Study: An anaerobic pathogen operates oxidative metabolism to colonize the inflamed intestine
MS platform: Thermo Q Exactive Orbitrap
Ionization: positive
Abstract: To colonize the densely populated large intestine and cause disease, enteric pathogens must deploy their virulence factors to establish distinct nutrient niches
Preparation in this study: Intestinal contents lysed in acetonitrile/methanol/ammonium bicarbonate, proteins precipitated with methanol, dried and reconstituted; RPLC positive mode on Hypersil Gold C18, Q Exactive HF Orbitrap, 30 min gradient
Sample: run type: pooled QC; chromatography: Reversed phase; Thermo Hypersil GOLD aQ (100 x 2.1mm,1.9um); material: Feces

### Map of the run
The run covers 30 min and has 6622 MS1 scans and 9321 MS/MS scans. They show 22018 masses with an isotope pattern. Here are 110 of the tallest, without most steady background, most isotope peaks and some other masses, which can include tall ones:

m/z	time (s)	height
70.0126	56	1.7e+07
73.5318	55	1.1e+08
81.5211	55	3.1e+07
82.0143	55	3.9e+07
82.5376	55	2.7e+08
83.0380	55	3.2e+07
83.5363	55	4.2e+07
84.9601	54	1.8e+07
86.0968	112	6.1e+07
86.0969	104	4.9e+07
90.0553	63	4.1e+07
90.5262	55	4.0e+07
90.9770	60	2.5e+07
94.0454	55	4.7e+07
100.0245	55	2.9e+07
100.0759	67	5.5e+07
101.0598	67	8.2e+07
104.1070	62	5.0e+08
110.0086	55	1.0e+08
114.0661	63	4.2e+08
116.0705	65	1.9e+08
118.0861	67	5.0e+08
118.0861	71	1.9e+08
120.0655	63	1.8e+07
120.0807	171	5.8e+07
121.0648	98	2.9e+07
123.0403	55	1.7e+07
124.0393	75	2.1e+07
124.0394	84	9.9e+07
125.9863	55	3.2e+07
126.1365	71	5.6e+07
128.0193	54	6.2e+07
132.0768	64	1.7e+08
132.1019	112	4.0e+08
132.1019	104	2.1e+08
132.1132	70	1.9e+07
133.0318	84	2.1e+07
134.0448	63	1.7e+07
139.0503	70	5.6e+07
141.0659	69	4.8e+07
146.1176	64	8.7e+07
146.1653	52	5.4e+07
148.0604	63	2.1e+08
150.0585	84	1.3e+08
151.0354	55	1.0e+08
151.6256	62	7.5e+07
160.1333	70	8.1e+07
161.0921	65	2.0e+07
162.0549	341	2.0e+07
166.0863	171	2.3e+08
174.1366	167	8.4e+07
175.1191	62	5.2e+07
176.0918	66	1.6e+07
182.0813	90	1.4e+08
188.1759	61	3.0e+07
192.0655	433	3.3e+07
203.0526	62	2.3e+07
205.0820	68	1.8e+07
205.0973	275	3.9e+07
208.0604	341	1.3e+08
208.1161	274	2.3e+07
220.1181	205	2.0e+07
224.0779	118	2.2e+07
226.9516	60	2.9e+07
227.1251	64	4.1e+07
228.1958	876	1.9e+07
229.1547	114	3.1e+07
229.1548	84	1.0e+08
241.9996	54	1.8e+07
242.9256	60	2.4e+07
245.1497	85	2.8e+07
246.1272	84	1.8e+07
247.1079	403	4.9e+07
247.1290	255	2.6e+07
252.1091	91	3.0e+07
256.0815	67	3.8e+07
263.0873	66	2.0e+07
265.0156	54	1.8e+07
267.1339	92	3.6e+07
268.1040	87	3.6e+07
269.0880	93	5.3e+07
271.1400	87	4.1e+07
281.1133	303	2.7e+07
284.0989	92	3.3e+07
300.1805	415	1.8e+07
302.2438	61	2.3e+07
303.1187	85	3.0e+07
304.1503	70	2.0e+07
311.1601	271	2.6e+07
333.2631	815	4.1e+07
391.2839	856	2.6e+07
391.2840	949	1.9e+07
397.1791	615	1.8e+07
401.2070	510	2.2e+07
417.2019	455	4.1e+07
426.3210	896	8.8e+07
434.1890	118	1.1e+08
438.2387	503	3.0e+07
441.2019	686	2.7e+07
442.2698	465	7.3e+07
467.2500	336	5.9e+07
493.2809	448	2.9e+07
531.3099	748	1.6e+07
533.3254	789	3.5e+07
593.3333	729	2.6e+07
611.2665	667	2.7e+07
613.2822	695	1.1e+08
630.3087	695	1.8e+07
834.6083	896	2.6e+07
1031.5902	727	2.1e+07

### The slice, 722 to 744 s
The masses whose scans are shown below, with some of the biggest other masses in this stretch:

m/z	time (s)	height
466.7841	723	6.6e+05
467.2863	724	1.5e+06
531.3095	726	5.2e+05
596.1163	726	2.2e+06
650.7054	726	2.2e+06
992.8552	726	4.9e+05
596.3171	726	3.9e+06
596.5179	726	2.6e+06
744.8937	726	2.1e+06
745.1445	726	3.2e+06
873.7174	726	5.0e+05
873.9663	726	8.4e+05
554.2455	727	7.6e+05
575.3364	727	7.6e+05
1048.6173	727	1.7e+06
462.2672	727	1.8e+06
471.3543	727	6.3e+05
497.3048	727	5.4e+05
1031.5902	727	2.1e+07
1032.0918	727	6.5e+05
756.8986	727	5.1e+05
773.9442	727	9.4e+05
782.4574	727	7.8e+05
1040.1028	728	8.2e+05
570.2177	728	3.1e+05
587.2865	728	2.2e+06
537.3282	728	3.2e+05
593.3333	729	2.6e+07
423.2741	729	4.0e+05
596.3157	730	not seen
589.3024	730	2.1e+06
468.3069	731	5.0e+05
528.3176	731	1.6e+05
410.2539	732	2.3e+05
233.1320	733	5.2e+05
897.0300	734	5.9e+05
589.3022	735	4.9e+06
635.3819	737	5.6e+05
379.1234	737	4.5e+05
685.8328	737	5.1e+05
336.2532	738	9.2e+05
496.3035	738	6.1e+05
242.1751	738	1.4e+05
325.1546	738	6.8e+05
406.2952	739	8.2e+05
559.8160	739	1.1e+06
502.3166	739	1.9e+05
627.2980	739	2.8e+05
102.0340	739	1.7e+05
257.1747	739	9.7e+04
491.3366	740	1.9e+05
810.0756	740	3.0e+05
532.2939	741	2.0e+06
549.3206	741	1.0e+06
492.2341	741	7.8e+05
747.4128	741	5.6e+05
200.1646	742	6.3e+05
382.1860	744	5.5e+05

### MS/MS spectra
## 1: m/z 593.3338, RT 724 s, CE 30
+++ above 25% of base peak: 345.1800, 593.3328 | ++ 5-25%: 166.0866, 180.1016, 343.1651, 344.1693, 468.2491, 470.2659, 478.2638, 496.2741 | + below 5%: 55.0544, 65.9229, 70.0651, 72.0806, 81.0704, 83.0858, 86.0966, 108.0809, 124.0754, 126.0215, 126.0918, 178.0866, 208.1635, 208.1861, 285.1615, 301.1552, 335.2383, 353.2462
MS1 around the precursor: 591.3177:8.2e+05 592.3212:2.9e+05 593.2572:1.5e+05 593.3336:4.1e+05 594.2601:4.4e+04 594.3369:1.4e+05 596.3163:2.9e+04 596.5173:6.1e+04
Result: Tentatively Urobilinogen, CCC1=C(C)C(Cc2[nH]c(Cc3[nH]c(CC4NC(=O)C(C)=C4CC)c(C)c3CCC(=O)O)c(CCC(=O)O)c2C)NC1=O (C33H44N4O6, [M+H]+). Likely class: Tetrapyrroles and derivatives.
Ranked candidates for C33H44N4O6 [M+H]+:
  Urobilinogen, CCC1=C(C)C(Cc2[nH]c(Cc3[nH]c(CC4NC(=O)C(C)=C4CC)c(C)c3CCC(=O)O)c(CCC(=O)O)c2C)NC1=O 51%
  none of these 49%
Peak assignments:
  m/z 86.0966 C5H12N+
  m/z 166.0866 C9H12NO2+
  m/z 180.1016 C10H14NO2+
  m/z 343.1651 C19H23N2O4+
  m/z 344.1693 C14H24N4O6+•
  m/z 345.1800 C19H25N2O4+
  m/z 468.2491 C26H34N3O5+
  m/z 470.2659 C26H36N3O5+
  m/z 593.3328 C33H45N4O6+ (precursor)

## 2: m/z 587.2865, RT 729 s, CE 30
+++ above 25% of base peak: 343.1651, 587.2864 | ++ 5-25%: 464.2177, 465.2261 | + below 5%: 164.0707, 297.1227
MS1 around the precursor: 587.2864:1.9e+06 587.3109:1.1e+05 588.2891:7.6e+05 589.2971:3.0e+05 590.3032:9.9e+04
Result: Ion C33H39N4O6+, likely [M+H]+ of C33H38N4O6; structure open.
Ranked candidates for C33H38N4O6 [M+H]+:
  C=CC1=C(C)C(Cc2[nH]c(C=C3N=C(CC4NC(=O)C(C)=C4C=C)C(C)=C3CCC(=O)O)c(CCC(=O)O)c2C)NC1=O (in silico) 15%
  none of these 85%
Peak assignments:
  m/z 343.1651 C19H23N2O4+
  m/z 464.2177 C26H30N3O5+
  m/z 587.2864 C33H39N4O6+ (precursor)

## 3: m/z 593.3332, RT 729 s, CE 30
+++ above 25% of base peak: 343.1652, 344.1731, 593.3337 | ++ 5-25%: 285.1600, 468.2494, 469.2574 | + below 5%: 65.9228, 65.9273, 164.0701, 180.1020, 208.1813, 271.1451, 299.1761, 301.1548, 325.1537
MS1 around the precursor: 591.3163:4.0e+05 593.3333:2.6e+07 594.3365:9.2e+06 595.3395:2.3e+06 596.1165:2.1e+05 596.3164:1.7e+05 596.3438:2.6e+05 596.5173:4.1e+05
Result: Ion C33H45N4O6+, likely [M+H]+ of C33H44N4O6; structure open. Likely class: Tetrapyrroles and derivatives.
Ranked candidates for C33H44N4O6 [M+H]+:
  CCC1=C(C)C(Cc2[nH]c(C=C3N=C(CC4NC(=O)C(C)C4CC)C(C)=C3CCC(=O)O)c(CCC(=O)O)c2C)NC1=O (in silico) 16%
  none of these 84%
Peak assignments:
  m/z 285.1600 C17H21N2O2+
  m/z 343.1652 C19H23N2O4+
  m/z 344.1731 C19H24N2O4+•
  m/z 468.2494 C26H34N3O5+
  m/z 593.3337 C33H45N4O6+ (precursor)

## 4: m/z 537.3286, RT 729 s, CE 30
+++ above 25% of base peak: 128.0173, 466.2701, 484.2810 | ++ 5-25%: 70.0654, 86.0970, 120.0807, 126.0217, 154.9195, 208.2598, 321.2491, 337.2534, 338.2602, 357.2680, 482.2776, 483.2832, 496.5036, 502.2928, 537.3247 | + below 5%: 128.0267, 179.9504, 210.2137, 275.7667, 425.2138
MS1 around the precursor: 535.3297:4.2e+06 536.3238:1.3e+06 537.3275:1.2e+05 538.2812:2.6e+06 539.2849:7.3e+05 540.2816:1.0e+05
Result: Tentative composition C25H50N2O8P+. Another ion of the same compound would help confirm this.
Peak assignments:
  m/z 70.0654 C4H8N+
  m/z 86.0970 C5H12N+
  m/z 120.0807 C8H10N+
  m/z 337.2534 C24H33O+
  m/z 483.2832 C21H44N2O8P+ (loss of C4H6)
  m/z 484.2810 C25H43NO6P+ (loss of 2 H2O + NH3)
  m/z 502.2928 C25H45NO7P+ (loss of H2O + NH3)
  m/z 537.3247 C25H50N2O8P+ (precursor)

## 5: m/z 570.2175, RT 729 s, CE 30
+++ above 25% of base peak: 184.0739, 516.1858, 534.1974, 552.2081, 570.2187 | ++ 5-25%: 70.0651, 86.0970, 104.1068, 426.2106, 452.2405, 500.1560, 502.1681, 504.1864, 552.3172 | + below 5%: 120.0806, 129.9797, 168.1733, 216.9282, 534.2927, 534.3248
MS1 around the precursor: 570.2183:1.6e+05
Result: Neutral losses: H2O to 552.2081, 2 H2O to 534.1974, 3 H2O to 516.1858. Fragments with one fitting formula: 104.1068 C5H14NO+, 86.0970 C5H12N+, 70.0651 C4H8N+. Commonly read as 104.1068 (choline), though other structures fit. Formula: undetermined. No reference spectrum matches.

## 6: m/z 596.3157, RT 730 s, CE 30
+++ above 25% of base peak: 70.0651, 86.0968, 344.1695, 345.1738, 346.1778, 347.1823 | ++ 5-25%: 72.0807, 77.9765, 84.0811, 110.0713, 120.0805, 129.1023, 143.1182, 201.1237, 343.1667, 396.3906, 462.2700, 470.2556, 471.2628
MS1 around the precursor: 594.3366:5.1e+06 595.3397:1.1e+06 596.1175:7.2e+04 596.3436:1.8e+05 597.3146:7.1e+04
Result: Fragments with one fitting formula: 143.1182 C7H15N2O+, 129.1023 C6H13N2O+, 120.0805 C8H10N+, 110.0713 C5H8N3+, 86.0968 C5H12N+, 84.0811 C5H10N+, 72.0807 C4H10N+, 70.0651 C4H8N+. Commonly read as 120.0805 (phenylalanine immonium), 110.0713 (histidine immonium), 86.0968 (leucine or isoleucine immonium), though other structures fit. Formula: undetermined. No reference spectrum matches.

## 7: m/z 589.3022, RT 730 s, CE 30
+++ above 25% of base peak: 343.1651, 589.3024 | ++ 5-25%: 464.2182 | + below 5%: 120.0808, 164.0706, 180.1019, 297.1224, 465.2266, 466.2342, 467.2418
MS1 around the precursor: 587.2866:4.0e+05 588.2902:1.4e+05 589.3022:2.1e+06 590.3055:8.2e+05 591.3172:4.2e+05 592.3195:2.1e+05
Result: Tentatively C=CC1=C(C)C(CC2=NC(=Cc3[nH]c(CC4NC(=O)C(C)=C4CC)c(C)c3CCC(=O)O)C(CCC(=O)O)=C2C)NC1=O (C33H40N4O6, [M+H]+). Likely class: Tetrapyrroles and derivatives.
Ranked candidates for C33H40N4O6 [M+H]+:
  C=CC1=C(C)C(CC2=NC(=Cc3[nH]c(CC4NC(=O)C(C)=C4CC)c(C)c3CCC(=O)O)C(CCC(=O)O)=C2C)NC1=O 61%
  none of these 39%
Peak assignments:
  m/z 343.1651 C19H23N2O4+
  m/z 464.2182 C26H30N3O5+
  m/z 465.2266 C28H33O6+
  m/z 589.3024 C33H41N4O6+ (precursor)

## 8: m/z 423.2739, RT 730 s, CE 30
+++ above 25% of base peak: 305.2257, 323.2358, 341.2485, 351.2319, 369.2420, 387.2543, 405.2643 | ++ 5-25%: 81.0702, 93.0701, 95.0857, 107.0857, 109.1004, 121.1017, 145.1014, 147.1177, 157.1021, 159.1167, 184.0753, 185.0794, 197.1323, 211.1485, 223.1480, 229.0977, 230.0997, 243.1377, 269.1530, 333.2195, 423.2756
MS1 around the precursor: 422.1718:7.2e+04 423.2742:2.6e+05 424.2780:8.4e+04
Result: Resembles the [M+H]+ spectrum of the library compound (CCC(CO)OC(=O)CCC(C)C1CCC2C3C(=O)CC4CC(O)CCC4(C)C3CC(=O)C12C, m/z 477.3211); the precursor differs by -C4H6. 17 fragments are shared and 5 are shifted. So [M+H]+ of C24H38O6. The scaffold is a hypothesis.
Peak assignments:
  m/z 93.0701 C7H9+
  m/z 95.0857 C7H11+
  m/z 107.0857 C8H11+
  m/z 145.1014 C11H13+
  m/z 147.1177 C11H15+
  m/z 157.1021 C12H13+
  m/z 159.1167 C12H15+
  m/z 197.1323 C15H17+
  m/z 211.1485 C16H19+
  m/z 223.1480 C17H19+
  m/z 305.2257 C23H29+
  m/z 341.2485 C23H33O2+
  m/z 351.2319 C24H31O2+
  m/z 369.2420 C24H33O3+ (loss of 3 H2O)
  m/z 387.2543 C24H35O4+ (loss of 2 H2O)
  m/z 405.2643 C24H37O5+ (loss of H2O)
  m/z 423.2756 C24H39O6+ (precursor)

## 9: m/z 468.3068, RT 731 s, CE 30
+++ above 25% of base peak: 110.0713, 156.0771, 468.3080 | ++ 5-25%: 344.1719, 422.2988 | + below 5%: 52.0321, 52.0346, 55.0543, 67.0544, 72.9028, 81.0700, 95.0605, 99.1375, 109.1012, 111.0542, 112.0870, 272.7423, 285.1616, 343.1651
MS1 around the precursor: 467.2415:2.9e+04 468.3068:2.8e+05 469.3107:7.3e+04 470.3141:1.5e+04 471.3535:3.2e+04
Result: Ion C24H42N3O6+, likely [M+H]+ of C24H41N3O6; structure open.
Peak assignments:
  m/z 67.0544 C5H7+
  m/z 81.0700 C6H9+
  m/z 95.0605 C5H7N2+
  m/z 109.1012 C8H13+
  m/z 110.0713 C5H8N3+
  m/z 156.0771 C6H10N3O2+
  m/z 468.3080 C24H42N3O6+ (precursor)

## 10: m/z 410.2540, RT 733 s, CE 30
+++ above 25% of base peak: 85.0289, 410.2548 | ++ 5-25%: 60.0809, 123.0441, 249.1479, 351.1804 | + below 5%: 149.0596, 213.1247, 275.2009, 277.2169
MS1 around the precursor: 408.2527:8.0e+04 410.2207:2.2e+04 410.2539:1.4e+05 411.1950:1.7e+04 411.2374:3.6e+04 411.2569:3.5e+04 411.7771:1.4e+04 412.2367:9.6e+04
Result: acylcarnitine; CAR 15:4;O2; C22H35NO6; [M+H]+.
Peak assignments:
  m/z 60.0809 C3H10N+
  m/z 85.0289 C4H5O2+
  m/z 123.0441 C7H7O2+
  m/z 149.0596 C9H9O2+
  m/z 249.1479 C15H21O3+
  m/z 275.2009 C18H27O2+
  m/z 277.2169 C18H29O2+
  m/z 351.1804 C19H27O6+ (loss of C3H9N)
  m/z 410.2548 C22H36NO6+ (precursor)

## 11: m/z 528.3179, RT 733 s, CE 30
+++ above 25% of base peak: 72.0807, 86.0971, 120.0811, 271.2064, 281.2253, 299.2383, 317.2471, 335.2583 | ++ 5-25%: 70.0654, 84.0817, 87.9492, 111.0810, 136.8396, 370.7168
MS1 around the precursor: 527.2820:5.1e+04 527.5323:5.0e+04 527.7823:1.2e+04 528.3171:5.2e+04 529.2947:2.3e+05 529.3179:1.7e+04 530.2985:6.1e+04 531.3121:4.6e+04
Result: Fragments with one fitting formula: 120.0811 C8H10N+, 111.0810 C7H11O+, 72.0807 C4H10N+, 70.0654 C4H8N+. Commonly read as 120.0811 (phenylalanine immonium), 70.0654 (proline immonium), though other structures fit. Formula: undetermined. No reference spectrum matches.

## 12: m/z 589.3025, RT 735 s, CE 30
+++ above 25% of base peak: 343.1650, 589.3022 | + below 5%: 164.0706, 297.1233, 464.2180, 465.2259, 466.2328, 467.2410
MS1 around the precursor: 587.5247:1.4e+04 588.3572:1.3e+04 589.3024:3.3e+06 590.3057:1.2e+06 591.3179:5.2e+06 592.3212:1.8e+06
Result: Tentatively C=CC1=C(C)C(CC2=NC(=Cc3[nH]c(CC4NC(=O)C(C)=C4CC)c(C)c3CCC(=O)O)C(CCC(=O)O)=C2C)NC1=O (C33H40N4O6, [M+H]+).
Ranked candidates for C33H40N4O6 [M+H]+:
  C=CC1=C(C)C(CC2=NC(=Cc3[nH]c(CC4NC(=O)C(C)=C4CC)c(C)c3CCC(=O)O)C(CCC(=O)O)=C2C)NC1=O 61%
  none of these 39%
Peak assignments:
  m/z 343.1650 C19H23N2O4+
  m/z 464.2180 C26H30N3O5+
  m/z 589.3022 C33H41N4O6+ (precursor)

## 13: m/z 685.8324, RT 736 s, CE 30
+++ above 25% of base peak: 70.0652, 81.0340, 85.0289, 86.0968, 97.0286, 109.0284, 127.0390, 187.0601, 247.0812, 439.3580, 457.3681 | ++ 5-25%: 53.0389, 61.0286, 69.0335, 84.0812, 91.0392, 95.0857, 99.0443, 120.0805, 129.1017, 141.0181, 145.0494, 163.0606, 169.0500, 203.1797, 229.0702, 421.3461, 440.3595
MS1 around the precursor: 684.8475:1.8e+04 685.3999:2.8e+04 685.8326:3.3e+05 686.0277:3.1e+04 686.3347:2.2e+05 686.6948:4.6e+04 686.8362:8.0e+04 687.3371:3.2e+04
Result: Fragments with one fitting formula: 169.0500 C8H9O4+, 163.0606 C6H11O5+, 145.0494 C6H9O4+, 141.0181 C6H5O4+, 127.0390 C6H7O3+, 120.0805 C8H10N+, 109.0284 C6H5O2+, 99.0443 C5H7O2+, 97.0286 C5H5O2+, 95.0857 C7H11+, 91.0392 C3H7O3+, 86.0968 C5H12N+, 85.0289 C4H5O2+, 84.0812 C5H10N+, 81.0340 C5H5O+, 70.0652 C4H8N+, 69.0335 C4H5O+, 61.0286 C2H5O2+, 53.0389 C4H5+. Commonly read as 86.0968 (leucine or isoleucine immonium), 70.0652 (proline immonium), though other structures fit. Formula: undetermined. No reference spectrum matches.

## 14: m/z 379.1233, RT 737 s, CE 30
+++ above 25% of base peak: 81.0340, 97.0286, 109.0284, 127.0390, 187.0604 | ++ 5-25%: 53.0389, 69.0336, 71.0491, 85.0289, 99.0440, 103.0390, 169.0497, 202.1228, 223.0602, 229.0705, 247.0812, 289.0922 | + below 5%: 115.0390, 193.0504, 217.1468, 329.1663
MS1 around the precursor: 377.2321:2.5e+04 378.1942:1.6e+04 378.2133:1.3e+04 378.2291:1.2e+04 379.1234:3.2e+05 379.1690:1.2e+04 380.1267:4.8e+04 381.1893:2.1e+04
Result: Ion C15H23O11+, likely [M+H]+ of C15H22O11; structure open.
Peak assignments:
  m/z 53.0389 C4H5+
  m/z 69.0336 C4H5O+
  m/z 71.0491 C4H7O+
  m/z 81.0340 C5H5O+
  m/z 85.0289 C4H5O2+
  m/z 97.0286 C5H5O2+
  m/z 99.0440 C5H7O2+
  m/z 103.0390 C4H7O3+
  m/z 109.0284 C6H5O2+
  m/z 115.0390 C5H7O3+
  m/z 127.0390 C6H7O3+
  m/z 169.0497 C8H9O4+
  m/z 187.0604 C8H11O5+
  m/z 193.0504 C10H9O4+
  m/z 229.0705 C10H13O6+
  m/z 247.0812 C10H15O7+
  m/z 289.0922 C12H17O8+ (loss of C3H6O3)

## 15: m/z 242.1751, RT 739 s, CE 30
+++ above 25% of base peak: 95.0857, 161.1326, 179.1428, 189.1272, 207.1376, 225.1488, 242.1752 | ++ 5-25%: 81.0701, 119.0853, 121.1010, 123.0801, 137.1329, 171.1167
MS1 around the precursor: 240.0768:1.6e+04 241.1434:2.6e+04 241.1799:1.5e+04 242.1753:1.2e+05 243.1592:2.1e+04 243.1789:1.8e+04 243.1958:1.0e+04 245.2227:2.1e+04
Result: Ion C13H24NO3+, likely [M+NH4]+ of C13H20O3; structure open.
Peak assignments:
  m/z 81.0701 C6H9+
  m/z 95.0857 C7H11+
  m/z 119.0853 C9H11+
  m/z 121.1010 C9H13+
  m/z 123.0801 C8H11O+
  m/z 137.1329 C10H17+
  m/z 161.1326 C12H17+
  m/z 171.1167 C13H15+
  m/z 179.1428 C12H19O+ (loss of CH5NO2)
  m/z 189.1272 C13H17O+ (loss of 2 H2O + NH3)
  m/z 207.1376 C13H19O2+ (loss of H2O + NH3)
  m/z 225.1488 C13H21O3+ (loss of NH3)
  m/z 242.1752 C13H24NO3+ (precursor)

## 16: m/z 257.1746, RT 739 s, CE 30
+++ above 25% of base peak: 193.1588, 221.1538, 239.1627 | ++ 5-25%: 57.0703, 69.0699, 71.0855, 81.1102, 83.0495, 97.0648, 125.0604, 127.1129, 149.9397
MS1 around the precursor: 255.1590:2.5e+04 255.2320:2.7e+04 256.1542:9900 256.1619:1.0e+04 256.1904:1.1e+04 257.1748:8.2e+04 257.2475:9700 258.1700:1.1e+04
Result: Ion C14H25O4+, likely [M+H]+ of C14H24O4; structure open.
Peak assignments:
  m/z 57.0703 C4H9+
  m/z 69.0699 C5H9+
  m/z 71.0855 C5H11+
  m/z 83.0495 C5H7O+
  m/z 97.0648 C6H9O+
  m/z 125.0604 C7H9O2+
  m/z 193.1588 C13H21O+ (loss of CH2O2 + H2O)
  m/z 221.1538 C14H21O2+ (loss of 2 H2O)

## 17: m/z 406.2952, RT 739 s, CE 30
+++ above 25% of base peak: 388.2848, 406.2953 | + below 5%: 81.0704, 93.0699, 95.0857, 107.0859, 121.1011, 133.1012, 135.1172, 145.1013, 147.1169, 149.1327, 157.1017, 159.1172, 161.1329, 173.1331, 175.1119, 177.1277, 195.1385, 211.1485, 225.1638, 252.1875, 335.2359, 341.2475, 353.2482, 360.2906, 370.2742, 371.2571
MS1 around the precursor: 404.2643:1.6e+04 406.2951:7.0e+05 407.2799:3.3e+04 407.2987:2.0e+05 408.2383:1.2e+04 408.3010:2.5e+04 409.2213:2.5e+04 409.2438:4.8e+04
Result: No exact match. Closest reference: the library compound, COC(=O)CCC(C)C1CCC2C3CC(=O)C4CC(O)CCC4(C)C3CCC12C ([M+H]+ 405.2999), shifted by +0.9952 (+N -CH). (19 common, 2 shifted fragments) So [M+H]+ of C24H39NO4. Treat the relationship as a lead only.
Peak assignments:
  m/z 81.0704 C6H9+
  m/z 93.0699 C7H9+
  m/z 95.0857 C7H11+
  m/z 107.0859 C8H11+
  m/z 121.1011 C9H13+
  m/z 133.1012 C10H13+
  m/z 135.1172 C10H15+
  m/z 145.1013 C11H13+
  m/z 147.1169 C11H15+
  m/z 149.1327 C11H17+
  m/z 157.1017 C12H13+
  m/z 159.1172 C12H15+
  m/z 161.1329 C12H17+
  m/z 173.1331 C13H17+
  m/z 175.1119 C12H15O+
  m/z 177.1277 C12H17O+
  m/z 370.2742 C24H36NO2+ (loss of 2 H2O)
  m/z 388.2848 C24H38NO3+ (loss of H2O)
  m/z 406.2953 C24H40NO4+ (precursor)

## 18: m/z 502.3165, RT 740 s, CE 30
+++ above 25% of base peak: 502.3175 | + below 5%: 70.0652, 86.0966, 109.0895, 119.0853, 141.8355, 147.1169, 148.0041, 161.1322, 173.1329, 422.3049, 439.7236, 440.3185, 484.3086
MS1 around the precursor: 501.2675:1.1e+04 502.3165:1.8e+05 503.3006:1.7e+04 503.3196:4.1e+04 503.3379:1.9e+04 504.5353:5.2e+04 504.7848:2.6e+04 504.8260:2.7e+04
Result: Tentative composition C29H44NO6+. This scan alone may not settle the call.
Ranked candidates for C29H43NO6 [M+H]+:
  Delaminomycin A, CCC(O)C(C)C=CC=CC(O)CC1C=CC2CC(C)CC(C)C2C1(C)C(O)=C1C(=O)NC(O)C1=O 10%
  C=C1CCC2C(C)(COC(C)=O)C(OC(C)=O)CCC2(C)C1CC(NC1CCCC1)C1=CCOC1=O 3%
  none of these 87%
Peak assignments:
  m/z 70.0652 C4H8N+
  m/z 86.0966 C5H12N+
  m/z 119.0853 C9H11+
  m/z 147.1169 C11H15+
  m/z 161.1322 C12H17+
  m/z 173.1329 C13H17+
  m/z 422.3049 C28H40NO2+ (loss of CH4O4)
  m/z 502.3175 C29H44NO6+ (precursor)

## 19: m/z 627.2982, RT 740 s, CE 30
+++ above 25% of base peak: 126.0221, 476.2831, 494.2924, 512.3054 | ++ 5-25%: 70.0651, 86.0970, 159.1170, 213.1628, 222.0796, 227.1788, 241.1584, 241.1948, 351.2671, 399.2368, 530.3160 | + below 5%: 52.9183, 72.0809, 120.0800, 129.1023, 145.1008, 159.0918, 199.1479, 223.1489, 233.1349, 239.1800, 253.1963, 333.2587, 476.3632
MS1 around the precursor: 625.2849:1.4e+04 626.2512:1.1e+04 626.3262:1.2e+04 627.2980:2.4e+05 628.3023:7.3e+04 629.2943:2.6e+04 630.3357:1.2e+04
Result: Ion C27H51N2O10S2+, likely [M+NH4]+ of C27H47NO10S2; structure open.

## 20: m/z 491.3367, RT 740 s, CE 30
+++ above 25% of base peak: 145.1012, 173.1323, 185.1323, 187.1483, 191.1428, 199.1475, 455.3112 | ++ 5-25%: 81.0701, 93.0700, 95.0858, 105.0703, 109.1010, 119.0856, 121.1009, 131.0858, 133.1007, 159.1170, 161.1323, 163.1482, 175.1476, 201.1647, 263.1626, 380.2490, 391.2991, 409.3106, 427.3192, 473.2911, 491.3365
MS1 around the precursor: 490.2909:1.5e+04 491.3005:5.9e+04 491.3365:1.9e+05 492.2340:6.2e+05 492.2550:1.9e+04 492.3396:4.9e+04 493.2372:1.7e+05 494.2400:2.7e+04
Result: Ion C29H47O6+, likely [M+H]+ of C29H46O6; structure open. Likely class: Prenol lipids.
Peak assignments:
  m/z 81.0701 C6H9+
  m/z 93.0700 C7H9+
  m/z 95.0858 C7H11+
  m/z 105.0703 C8H9+
  m/z 109.1010 C8H13+
  m/z 119.0856 C9H11+
  m/z 121.1009 C9H13+
  m/z 131.0858 C10H11+
  m/z 133.1007 C10H13+
  m/z 145.1012 C11H13+
  m/z 159.1170 C12H15+
  m/z 161.1323 C12H17+
  m/z 163.1482 C12H19+
  m/z 173.1323 C13H17+
  m/z 175.1476 C13H19+
  m/z 185.1323 C14H17+
  m/z 187.1483 C14H19+
  m/z 191.1428 C13H19O+
  m/z 199.1475 C15H19+
  m/z 201.1647 C15H21+
  m/z 391.2991 C28H39O+
  m/z 409.3106 C28H41O2+
  m/z 491.3365 C29H47O6+ (precursor)

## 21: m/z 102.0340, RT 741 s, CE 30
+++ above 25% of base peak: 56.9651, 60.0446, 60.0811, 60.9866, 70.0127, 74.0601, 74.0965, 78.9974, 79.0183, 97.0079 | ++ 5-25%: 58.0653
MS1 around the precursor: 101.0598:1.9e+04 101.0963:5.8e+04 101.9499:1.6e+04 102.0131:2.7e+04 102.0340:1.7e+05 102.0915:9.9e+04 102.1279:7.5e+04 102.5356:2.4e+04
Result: Formula: undetermined. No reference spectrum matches. The spectrum may be mixed.

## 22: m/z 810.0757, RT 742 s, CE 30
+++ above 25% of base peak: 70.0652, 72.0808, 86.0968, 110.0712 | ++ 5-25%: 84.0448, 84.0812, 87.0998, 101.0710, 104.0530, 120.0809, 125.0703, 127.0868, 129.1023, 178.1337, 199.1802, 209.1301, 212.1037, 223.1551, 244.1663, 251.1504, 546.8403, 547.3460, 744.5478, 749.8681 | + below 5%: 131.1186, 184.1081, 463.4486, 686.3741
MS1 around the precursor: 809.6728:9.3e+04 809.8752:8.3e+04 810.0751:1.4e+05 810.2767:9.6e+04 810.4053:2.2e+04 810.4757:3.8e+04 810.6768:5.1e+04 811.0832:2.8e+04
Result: Fragments with one fitting formula: 129.1023 C6H13N2O+, 127.0868 C6H11N2O+, 120.0809 C8H10N+, 110.0712 C5H8N3+, 101.0710 C4H9N2O+, 86.0968 C5H12N+, 84.0812 C5H10N+, 84.0448 C4H6NO+, 72.0808 C4H10N+, 70.0652 C4H8N+. Commonly read as 110.0712 (histidine immonium), 86.0968 (leucine or isoleucine immonium), 84.0812 (lysine or pipecolate immonium), though other structures fit. Formula: undetermined. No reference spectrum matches. The spectrum may be mixed.

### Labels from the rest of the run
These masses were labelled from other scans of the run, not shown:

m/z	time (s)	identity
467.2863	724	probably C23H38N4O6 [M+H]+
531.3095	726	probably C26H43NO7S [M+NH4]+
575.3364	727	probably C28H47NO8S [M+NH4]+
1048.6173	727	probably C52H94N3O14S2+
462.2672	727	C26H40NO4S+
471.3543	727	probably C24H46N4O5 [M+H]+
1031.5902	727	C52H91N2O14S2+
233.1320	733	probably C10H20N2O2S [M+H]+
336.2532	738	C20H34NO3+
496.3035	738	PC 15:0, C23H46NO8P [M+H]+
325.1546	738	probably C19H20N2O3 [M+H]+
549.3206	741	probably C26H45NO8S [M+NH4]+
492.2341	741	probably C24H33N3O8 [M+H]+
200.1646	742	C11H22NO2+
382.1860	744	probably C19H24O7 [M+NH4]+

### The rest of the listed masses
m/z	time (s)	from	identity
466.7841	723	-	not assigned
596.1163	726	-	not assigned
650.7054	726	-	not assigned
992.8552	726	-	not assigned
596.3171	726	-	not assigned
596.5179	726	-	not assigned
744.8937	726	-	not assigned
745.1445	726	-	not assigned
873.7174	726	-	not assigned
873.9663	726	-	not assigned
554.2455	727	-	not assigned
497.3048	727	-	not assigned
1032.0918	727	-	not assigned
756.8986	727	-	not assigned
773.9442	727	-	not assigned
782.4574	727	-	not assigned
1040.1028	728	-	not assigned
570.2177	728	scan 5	not assigned
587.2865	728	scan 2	probably C33H38N4O6 [M+H]+
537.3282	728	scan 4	tentatively C25H50N2O8P+
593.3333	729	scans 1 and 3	tentatively Urobilinogen, C33H44N4O6 [M+H]+
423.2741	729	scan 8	probably C24H38O6 [M+H]+
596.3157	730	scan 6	not assigned
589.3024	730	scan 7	tentatively C=CC1=C(C)C(CC2=NC(=Cc3[nH]c(CC4NC(=O)C(C)=C4CC)c(C)c3CCC(=O)O)C(CCC(=O)O)=C2C)NC1=O, C33H40N4O6 [M+H]+
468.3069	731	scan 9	probably C24H41N3O6 [M+H]+
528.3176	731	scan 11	not assigned
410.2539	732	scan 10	CAR 15:4;O2, C22H35NO6 [M+H]+
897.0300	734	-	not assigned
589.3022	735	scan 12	tentatively C=CC1=C(C)C(CC2=NC(=Cc3[nH]c(CC4NC(=O)C(C)=C4CC)c(C)c3CCC(=O)O)C(CCC(=O)O)=C2C)NC1=O, C33H40N4O6 [M+H]+
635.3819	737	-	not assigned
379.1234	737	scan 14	probably C15H22O11 [M+H]+
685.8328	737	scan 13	not assigned
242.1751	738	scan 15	probably C13H20O3 [M+NH4]+
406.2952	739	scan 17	probably C24H39NO4 [M+H]+
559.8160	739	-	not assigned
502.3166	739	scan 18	tentatively C29H44NO6+
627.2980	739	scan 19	probably C27H47NO10S2 [M+NH4]+
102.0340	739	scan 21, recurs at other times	not assigned (perhaps background, or a peak's tail)
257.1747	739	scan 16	probably C14H24O4 [M+H]+
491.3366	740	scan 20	probably C29H46O6 [M+H]+
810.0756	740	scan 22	not assigned
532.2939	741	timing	probably [M+H]+ of the molecule that gives 549.3206 (C26H45NO8S)
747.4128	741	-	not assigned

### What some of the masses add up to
- At 741 s, 2 masses probably come from one molecule, C26H45NO8S: 549.3206 [M+NH4]+ and 532.2939 [M+H]+.